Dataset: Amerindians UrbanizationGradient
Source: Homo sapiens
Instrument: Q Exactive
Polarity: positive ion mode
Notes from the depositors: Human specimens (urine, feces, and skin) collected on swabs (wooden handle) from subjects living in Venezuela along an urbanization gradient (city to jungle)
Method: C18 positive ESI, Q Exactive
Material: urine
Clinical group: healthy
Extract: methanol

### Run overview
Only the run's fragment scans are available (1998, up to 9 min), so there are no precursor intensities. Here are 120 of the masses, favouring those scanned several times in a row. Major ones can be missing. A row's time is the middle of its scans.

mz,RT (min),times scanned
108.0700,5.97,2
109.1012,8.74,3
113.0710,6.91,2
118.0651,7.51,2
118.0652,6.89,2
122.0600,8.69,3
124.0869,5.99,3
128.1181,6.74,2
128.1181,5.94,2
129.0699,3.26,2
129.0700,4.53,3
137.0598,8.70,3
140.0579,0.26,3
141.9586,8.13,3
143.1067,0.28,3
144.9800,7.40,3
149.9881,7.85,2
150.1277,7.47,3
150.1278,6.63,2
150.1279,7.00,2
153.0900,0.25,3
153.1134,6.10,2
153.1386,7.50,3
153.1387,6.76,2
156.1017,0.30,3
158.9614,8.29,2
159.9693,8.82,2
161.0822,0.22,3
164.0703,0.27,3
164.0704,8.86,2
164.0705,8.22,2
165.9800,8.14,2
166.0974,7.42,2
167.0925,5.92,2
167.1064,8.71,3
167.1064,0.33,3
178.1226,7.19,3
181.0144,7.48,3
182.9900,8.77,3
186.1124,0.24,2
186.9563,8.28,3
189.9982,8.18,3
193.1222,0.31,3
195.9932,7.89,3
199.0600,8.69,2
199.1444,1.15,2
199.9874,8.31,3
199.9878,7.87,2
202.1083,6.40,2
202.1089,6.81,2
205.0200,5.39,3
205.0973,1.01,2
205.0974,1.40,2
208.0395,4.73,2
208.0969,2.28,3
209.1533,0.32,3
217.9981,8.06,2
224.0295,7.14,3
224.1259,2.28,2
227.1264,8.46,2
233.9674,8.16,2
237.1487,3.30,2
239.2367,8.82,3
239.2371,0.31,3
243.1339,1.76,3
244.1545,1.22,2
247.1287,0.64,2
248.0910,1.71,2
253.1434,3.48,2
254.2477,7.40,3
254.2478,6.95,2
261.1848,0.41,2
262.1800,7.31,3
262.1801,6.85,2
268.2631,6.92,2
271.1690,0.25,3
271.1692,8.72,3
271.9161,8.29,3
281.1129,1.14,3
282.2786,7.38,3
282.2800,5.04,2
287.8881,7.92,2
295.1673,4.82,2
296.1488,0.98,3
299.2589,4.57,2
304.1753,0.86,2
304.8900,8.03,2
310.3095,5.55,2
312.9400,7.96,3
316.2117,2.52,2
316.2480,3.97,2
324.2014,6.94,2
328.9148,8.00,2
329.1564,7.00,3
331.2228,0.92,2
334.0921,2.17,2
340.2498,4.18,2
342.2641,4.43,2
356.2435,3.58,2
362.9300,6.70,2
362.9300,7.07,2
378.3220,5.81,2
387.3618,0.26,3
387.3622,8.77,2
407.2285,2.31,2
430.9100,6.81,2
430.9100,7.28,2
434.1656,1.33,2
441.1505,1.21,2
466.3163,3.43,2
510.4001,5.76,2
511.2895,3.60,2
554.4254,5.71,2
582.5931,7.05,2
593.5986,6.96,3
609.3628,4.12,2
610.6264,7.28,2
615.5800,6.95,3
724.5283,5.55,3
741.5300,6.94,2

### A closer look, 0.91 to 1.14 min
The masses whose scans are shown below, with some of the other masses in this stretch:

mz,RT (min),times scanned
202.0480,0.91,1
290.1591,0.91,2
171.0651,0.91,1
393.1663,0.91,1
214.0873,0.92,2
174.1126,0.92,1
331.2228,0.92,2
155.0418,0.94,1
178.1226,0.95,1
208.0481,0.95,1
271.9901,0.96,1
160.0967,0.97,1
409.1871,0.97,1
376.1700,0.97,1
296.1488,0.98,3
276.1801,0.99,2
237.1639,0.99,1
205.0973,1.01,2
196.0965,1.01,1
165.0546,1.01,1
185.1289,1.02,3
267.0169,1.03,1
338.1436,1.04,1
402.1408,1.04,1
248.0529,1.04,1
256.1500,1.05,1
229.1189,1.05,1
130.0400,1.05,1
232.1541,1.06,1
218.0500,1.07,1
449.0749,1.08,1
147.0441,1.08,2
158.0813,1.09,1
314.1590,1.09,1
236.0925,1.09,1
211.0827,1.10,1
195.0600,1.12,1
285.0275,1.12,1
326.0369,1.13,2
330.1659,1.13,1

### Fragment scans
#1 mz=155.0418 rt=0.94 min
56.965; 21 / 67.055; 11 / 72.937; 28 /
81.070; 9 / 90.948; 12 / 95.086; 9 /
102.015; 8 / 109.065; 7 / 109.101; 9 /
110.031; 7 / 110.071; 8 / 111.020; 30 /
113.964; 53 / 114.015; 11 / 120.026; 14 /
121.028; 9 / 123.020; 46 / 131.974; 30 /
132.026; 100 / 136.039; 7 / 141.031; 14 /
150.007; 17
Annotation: Fragments with one fitting formula: 109.065 C7H9O+, 81.070 C6H9+. No confident formula. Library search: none.

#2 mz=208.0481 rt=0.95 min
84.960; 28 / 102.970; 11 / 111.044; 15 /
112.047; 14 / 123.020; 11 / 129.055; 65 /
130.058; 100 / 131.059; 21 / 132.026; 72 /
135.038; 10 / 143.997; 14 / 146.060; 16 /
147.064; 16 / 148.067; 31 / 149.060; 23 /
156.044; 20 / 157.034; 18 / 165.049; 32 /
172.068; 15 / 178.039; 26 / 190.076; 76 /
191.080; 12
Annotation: Precursor loses CH2O to 178.039. No confident formula. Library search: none.

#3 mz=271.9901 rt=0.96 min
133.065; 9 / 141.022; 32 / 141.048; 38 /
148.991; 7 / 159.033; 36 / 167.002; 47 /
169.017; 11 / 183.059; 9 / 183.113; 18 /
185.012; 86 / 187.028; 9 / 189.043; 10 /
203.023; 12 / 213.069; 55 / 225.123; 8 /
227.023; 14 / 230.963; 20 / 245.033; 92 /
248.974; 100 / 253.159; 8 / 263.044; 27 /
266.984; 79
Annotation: No confident formula. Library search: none.

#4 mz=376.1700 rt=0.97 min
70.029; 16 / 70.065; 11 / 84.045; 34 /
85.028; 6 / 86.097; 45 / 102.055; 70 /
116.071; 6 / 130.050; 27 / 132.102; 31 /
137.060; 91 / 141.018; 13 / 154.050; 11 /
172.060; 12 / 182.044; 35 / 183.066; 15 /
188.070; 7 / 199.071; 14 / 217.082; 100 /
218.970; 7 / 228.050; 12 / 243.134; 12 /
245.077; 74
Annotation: Tentatively Leu-Asp-Glu, CC(C)CC(N)C(=O)NC(CC(=O)O)C(=O)NC(CCC(=O)O)C(=O)O or a related isomer (C15H25N3O8, [M+H]+). (p = 0.50).
Peaks:
245.077 C9H13N2O6+
243.134 C11H19N2O4+
228.050 C9H10NO6+
217.082 C8H13N2O5+
199.071 C8H11N2O4+
188.070 C11H10NO2+
183.066 C9H11O4+
182.044 C8H8NO4+
172.060 C7H10NO4+
154.050 C7H8NO3+
141.018 C6H5O4+
137.060 C8H9O2+
132.102 C6H14NO2+
130.050 C5H8NO3+
116.071 C5H10NO2+
102.055 C4H8NO2+
86.097 C5H12N+
85.028 C4H5O2+
84.045 C4H6NO+
70.065 C4H8N+
70.029 C3H4NO+

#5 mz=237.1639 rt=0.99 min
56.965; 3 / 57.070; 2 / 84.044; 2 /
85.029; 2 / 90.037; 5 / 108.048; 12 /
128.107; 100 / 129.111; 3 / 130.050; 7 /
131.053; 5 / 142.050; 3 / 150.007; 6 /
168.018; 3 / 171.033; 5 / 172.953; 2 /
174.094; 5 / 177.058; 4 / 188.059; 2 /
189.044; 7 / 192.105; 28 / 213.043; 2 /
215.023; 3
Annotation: No confident formula. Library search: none.

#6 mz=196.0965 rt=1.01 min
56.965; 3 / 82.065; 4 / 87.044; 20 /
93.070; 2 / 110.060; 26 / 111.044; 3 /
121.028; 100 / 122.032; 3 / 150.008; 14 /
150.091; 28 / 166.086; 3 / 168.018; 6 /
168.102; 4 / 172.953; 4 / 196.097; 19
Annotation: Likely formula C10H13NO3 ([M+H]+, ion C10H14NO3+). (p = 0.87).
Peaks:
196.097 C10H14NO3+ (precursor)
150.091 C9H12NO+ loss of CH2O2
121.028 C7H5O2+ loss of C3H9NO
110.060 C6H8NO+ loss of C4H6O2
87.044 C4H7O2+

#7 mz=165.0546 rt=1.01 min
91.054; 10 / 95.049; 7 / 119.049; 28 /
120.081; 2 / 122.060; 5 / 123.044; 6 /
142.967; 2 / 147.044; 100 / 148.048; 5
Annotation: Composition C9H9O3+; not identified further. Possibly formed in the source. (p = 1.00).
Peaks:
147.044 C9H7O2+ loss of H2O
123.044 C7H7O2+ loss of C2H2O
119.049 C8H7O+ loss of CH2O2
95.049 C6H7O+ loss of C3H2O2
91.054 C7H7+ loss of C2H2O3

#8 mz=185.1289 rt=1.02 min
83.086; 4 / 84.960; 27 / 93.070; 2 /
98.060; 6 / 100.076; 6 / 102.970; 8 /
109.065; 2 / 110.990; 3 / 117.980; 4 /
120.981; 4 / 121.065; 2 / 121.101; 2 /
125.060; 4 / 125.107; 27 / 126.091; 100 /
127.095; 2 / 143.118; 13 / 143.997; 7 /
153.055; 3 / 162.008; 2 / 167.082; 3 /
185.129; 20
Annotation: Likely formula C9H16N2O2 ([M+H]+, ion C9H17N2O2+). (p = 0.92).
Ranked candidates for C9H16N2O2 [M+H]+:
N-[3-(2-oxopyrrolidin-1-yl)propyl]acetamide, CC(=O)NCCCN1CCCC1=O 0.49
other 0.51
Peaks:
185.129 C9H17N2O2+ (precursor)
143.118 C7H15N2O+ loss of C2H2O
126.091 C7H12NO+ loss of C2H5NO
125.107 C7H13N2+ loss of C2H4O2
100.076 C5H10NO+ loss of C4H7NO
98.060 C5H8NO+ loss of C4H9NO

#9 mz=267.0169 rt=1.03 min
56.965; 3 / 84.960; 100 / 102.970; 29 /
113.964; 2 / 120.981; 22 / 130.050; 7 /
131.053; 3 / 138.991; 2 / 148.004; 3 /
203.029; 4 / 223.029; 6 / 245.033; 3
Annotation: Probably not a sample metabolite as such: calcium adduct ion, CaC10H11O6+. (p = 0.74)

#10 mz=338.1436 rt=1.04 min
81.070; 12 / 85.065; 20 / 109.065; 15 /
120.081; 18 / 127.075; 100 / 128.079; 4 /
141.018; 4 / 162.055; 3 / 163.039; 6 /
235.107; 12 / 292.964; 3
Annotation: Likely formula C13H20O9 ([M+NH4]+, ion C13H24NO9+). (p = 0.84).
Peaks:
163.039 C9H7O3+
141.018 C6H5O4+
127.075 C7H11O2+
109.065 C7H9O+
85.065 C5H9O+
81.070 C6H9+

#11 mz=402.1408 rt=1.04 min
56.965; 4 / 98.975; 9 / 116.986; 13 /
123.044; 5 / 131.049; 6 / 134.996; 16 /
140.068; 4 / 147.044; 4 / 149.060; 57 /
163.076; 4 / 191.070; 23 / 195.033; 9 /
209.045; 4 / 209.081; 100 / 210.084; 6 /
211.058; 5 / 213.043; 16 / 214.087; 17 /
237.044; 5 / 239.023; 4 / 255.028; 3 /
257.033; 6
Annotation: Likely formula C17H20O10 ([M+NH4]+, ion C17H24NO10+). (p = 0.94).
Ranked candidates for C17H20O10 [M+NH4]+:
O=C1CCC(Cc2ccc(O)c(OC3OC(C(=O)O)C(O)C(O)C3O)c2)O1 0.18
O=C1CCC(Cc2ccc(OC3OC(C(=O)O)C(O)C(O)C3O)c(O)c2)O1 0.10
other 0.72
Peaks:
214.087 C13H12NO2+
209.081 C11H13O4+
191.070 C11H11O3+
163.076 C10H11O2+
149.060 C9H9O2+
147.044 C9H7O2+
131.049 C9H7O+
123.044 C7H7O2+

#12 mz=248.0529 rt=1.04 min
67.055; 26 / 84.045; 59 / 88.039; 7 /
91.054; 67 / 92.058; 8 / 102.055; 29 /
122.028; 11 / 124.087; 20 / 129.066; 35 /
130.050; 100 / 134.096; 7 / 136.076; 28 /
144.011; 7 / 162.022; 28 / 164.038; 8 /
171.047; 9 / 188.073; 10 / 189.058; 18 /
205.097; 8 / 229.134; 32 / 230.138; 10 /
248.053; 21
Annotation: Tentative composition C10H11NNaO5+. This ion alone may not settle the call. (p = 0.89).
Peaks:
248.053 C10H11NNaO5+ (precursor)
136.076 C8H10NO+
130.050 C5H8NO3+
102.055 C4H8NO2+
91.054 C7H7+
88.039 C3H6NO2+
84.045 C4H6NO+
67.055 C5H7+

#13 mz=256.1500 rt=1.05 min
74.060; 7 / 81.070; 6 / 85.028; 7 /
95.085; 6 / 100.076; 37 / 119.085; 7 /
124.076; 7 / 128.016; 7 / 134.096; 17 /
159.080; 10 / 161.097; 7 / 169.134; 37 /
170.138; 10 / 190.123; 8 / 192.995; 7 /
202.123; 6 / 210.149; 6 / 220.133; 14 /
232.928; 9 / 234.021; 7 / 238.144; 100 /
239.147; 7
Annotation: Fragments with one fitting formula: 169.134 C9H17N2O+, 74.060 C3H8NO+. No confident formula. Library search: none.

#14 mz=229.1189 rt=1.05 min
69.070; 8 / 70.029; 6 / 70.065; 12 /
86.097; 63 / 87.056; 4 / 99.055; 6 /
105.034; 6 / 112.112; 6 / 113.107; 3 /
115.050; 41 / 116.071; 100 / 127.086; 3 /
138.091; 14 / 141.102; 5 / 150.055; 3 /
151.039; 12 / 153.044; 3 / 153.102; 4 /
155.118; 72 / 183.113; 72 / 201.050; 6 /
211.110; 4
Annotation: Likely formula C10H16N2O4 ([M+H]+, ion C10H17N2O4+). (p = 0.95).
Peaks:
183.113 C9H15N2O2+ loss of CH2O2
155.118 C8H15N2O+ loss of C2H2O3
151.039 C8H7O3+
141.102 C7H13N2O+ loss of C3H4O3
138.091 C8H12NO+ loss of C2H5NO3
116.071 C5H10NO2+
115.050 C4H7N2O2+
112.112 C7H14N+
105.034 C7H5O+
99.055 C4H7N2O+
87.056 C3H7N2O+
86.097 C5H12N+
70.065 C4H8N+
70.029 C3H4NO+
69.070 C5H9+

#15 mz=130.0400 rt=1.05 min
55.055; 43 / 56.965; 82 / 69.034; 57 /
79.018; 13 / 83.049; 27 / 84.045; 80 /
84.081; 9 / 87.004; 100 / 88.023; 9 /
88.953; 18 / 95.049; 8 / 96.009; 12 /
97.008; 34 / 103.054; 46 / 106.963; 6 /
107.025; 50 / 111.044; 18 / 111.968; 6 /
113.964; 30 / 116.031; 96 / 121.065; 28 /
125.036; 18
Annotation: Fragments with one fitting formula: 95.049 C6H7O+, 79.018 C5H3O+, 69.034 C4H5O+. No confident formula. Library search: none.

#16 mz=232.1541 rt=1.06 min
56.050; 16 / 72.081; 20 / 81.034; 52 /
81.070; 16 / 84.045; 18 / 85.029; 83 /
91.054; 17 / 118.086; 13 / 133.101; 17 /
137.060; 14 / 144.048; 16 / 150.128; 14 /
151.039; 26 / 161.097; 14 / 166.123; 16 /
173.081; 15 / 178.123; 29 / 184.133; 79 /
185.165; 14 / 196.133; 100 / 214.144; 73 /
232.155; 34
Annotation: acylcarnitine; CAR 4:0; C11H21NO4; [M+H]+.
Peaks:
232.155 C11H22NO4+ (precursor)
214.144 C11H20NO3+ loss of H2O
196.133 C11H18NO2+ loss of 2 H2O
184.133 C10H18NO2+ loss of CH4O2
178.123 C11H16NO+ loss of 3 H2O
173.081 C8H13O4+ loss of C3H9N
166.123 C10H16NO+
161.097 C11H13O+
150.128 C10H16N+
137.060 C8H9O2+
133.101 C10H13+
118.086 C5H12NO2+
91.054 C7H7+
85.029 C4H5O2+
84.045 C4H6NO+
81.070 C6H9+
81.034 C5H5O+
72.081 C4H10N+
56.050 C3H6N+

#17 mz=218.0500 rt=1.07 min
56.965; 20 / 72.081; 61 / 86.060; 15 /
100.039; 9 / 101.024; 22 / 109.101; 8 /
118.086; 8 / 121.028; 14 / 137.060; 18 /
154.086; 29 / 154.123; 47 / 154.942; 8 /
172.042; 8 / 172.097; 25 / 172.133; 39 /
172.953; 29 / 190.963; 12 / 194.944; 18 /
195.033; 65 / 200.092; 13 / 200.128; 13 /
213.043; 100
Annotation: Fragments with one fitting formula: 101.024 C4H5O3+, 100.039 C4H6NO2+, 86.060 C4H8NO+, 72.081 C4H10N+. No confident formula. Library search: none.

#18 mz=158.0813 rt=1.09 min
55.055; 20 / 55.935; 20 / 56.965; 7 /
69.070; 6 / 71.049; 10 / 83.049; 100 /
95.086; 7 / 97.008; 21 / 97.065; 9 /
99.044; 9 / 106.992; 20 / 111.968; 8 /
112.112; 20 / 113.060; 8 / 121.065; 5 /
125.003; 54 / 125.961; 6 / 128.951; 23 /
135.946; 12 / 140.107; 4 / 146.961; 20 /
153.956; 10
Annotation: Composition C7H12NO3+; not identified further. Some main peaks are unassigned, so the spectrum may be mixed.

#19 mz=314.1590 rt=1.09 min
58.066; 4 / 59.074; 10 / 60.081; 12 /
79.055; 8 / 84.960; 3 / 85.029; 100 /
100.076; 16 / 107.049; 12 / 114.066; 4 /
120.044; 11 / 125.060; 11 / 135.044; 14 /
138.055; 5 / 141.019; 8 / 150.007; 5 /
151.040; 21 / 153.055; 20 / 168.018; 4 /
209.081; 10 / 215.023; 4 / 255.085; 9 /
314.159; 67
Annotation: Tentatively the lipid CAR 8:3;O2 (C15H23NO6, [M+H]+). (p = 0.59).
Peaks:
314.159 C15H24NO6+ (precursor)
209.081 C11H13O4+
153.055 C8H9O3+
151.040 C8H7O3+
141.019 C6H5O4+
138.055 C7H8NO2+
135.044 C8H7O2+
125.060 C7H9O2+
120.044 C7H6NO+
107.049 C7H7O+
100.076 C5H10NO+
85.029 C4H5O2+
79.055 C6H7+
60.081 C3H10N+

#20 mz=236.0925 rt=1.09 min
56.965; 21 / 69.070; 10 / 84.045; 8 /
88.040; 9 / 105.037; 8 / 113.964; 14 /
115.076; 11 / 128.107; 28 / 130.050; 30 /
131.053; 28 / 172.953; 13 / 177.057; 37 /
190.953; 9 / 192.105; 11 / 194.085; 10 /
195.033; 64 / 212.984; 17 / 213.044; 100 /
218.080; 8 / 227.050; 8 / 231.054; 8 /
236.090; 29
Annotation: Tentative composition C12H14NO4+. This scan alone may not settle the call. Some main peaks are unassigned, so the spectrum may be mixed.

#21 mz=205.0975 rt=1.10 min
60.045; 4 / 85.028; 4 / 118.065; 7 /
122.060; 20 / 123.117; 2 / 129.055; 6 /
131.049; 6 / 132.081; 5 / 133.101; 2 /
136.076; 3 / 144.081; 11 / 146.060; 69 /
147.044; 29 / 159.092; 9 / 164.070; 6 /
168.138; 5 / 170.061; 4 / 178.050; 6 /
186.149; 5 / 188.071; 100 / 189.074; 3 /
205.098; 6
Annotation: [M+H]+ of C11H12N2O2. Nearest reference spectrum Tryptophan, NC(Cc1c[nH]c2ccccc12)C(=O)O; the fit is partial, so an isomer is as likely. Ambiguous: O=C(O)CNCc1c[nH]c2ccccc12 fits too.
Peaks:
205.098 C11H13N2O2+ (precursor)
188.071 C11H10NO2+ loss of NH3
170.061 C11H8NO+ loss of H2O + NH3
159.092 C10H11N2+ loss of CH2O2
146.060 C9H8NO+ loss of C2H5NO
144.081 C10H10N+ loss of CH3NO2
132.081 C9H10N+ loss of C2H3NO2
118.065 C8H8N+ loss of C3H5NO2

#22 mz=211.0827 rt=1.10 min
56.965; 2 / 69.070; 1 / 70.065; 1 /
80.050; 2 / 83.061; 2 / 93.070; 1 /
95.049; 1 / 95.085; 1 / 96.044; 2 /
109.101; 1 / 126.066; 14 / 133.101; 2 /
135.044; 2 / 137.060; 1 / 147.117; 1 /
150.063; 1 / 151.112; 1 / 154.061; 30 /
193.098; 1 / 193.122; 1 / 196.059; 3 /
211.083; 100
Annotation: Likely formula C8H10N4O3 ([M+H]+, ion C8H11N4O3+). (p = 0.96).
Ranked candidates for C8H10N4O3 [M+H]+:
1,3,7-trimethyluric acid, Cn1c(=O)c2c(nc(O)n2C)n(C)c1=O 0.27
1,7,9-trimethyl-3H-purine-2,6,8-trione, Cn1c(=O)[nH]c2c(c1=O)n(C)c(=O)n2C 0.15
1,3,9-trimethyluric acid, Cn1c(=O)c2[nH]c(=O)n(C)c2n(C)c1=O 0.07
other 0.51
Peaks:
211.083 C8H11N4O3+ (precursor)
154.061 C6H8N3O2+ loss of C2H3NO
126.066 C5H8N3O+ loss of C3H3NO2
96.044 C5H6NO+
83.061 C4H7N2+
80.050 C5H6N+

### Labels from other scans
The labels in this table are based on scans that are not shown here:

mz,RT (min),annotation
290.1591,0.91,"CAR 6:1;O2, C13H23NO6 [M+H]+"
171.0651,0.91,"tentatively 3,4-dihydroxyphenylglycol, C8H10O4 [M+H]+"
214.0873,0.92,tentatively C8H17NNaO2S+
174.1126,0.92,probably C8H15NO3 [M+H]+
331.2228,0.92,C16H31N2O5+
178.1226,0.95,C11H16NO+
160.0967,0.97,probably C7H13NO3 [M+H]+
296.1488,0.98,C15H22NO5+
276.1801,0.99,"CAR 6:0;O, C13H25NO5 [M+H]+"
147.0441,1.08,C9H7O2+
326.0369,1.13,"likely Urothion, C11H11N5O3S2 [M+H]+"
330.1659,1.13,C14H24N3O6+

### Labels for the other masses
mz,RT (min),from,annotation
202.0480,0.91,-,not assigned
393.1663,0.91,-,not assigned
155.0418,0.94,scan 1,not assigned
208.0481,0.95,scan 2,not assigned
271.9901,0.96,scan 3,not assigned
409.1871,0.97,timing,probably [2M+H]+ of the molecule that gives 205.0973 (tentatively Tryptophan or an isomer)
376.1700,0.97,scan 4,"tentatively Leu-Asp-Glu or an isomer, C15H25N3O8 [M+H]+"
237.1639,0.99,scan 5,not assigned
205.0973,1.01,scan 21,"tentatively Tryptophan or an isomer, C11H12N2O2 [M+H]+"
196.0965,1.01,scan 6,probably C10H13NO3 [M+H]+
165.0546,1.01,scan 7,C9H9O3+
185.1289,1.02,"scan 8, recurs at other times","probably C9H16N2O2 [M+H]+ (perhaps background, or a peak's tail)"
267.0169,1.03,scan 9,probably a calcium adduct ion
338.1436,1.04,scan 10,probably C13H20O9 [M+NH4]+
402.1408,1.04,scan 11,probably C17H20O10 [M+NH4]+
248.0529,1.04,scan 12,tentatively C10H11NNaO5+
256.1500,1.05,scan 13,not assigned
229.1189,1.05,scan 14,probably C10H16N2O4 [M+H]+
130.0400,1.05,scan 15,not assigned
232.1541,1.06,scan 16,"CAR 4:0, C11H21NO4 [M+H]+"
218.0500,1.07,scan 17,not assigned
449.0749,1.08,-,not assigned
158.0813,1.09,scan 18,probably C7H12NO3+ (the spectrum may be mixed)
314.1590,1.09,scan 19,"tentatively CAR 8:3;O2, C15H23NO6 [M+H]+"
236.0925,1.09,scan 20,tentatively C12H14NO4+ (the spectrum may be mixed)
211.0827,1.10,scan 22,probably C8H10N4O3 [M+H]+
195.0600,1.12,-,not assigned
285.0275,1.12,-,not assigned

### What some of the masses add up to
- At 1.01 min, 2 masses probably come from one molecule, tentatively Tryptophan or an isomer (C11H12N2O2): 205.0973 [M+H]+ and 409.1871 [2M+H]+.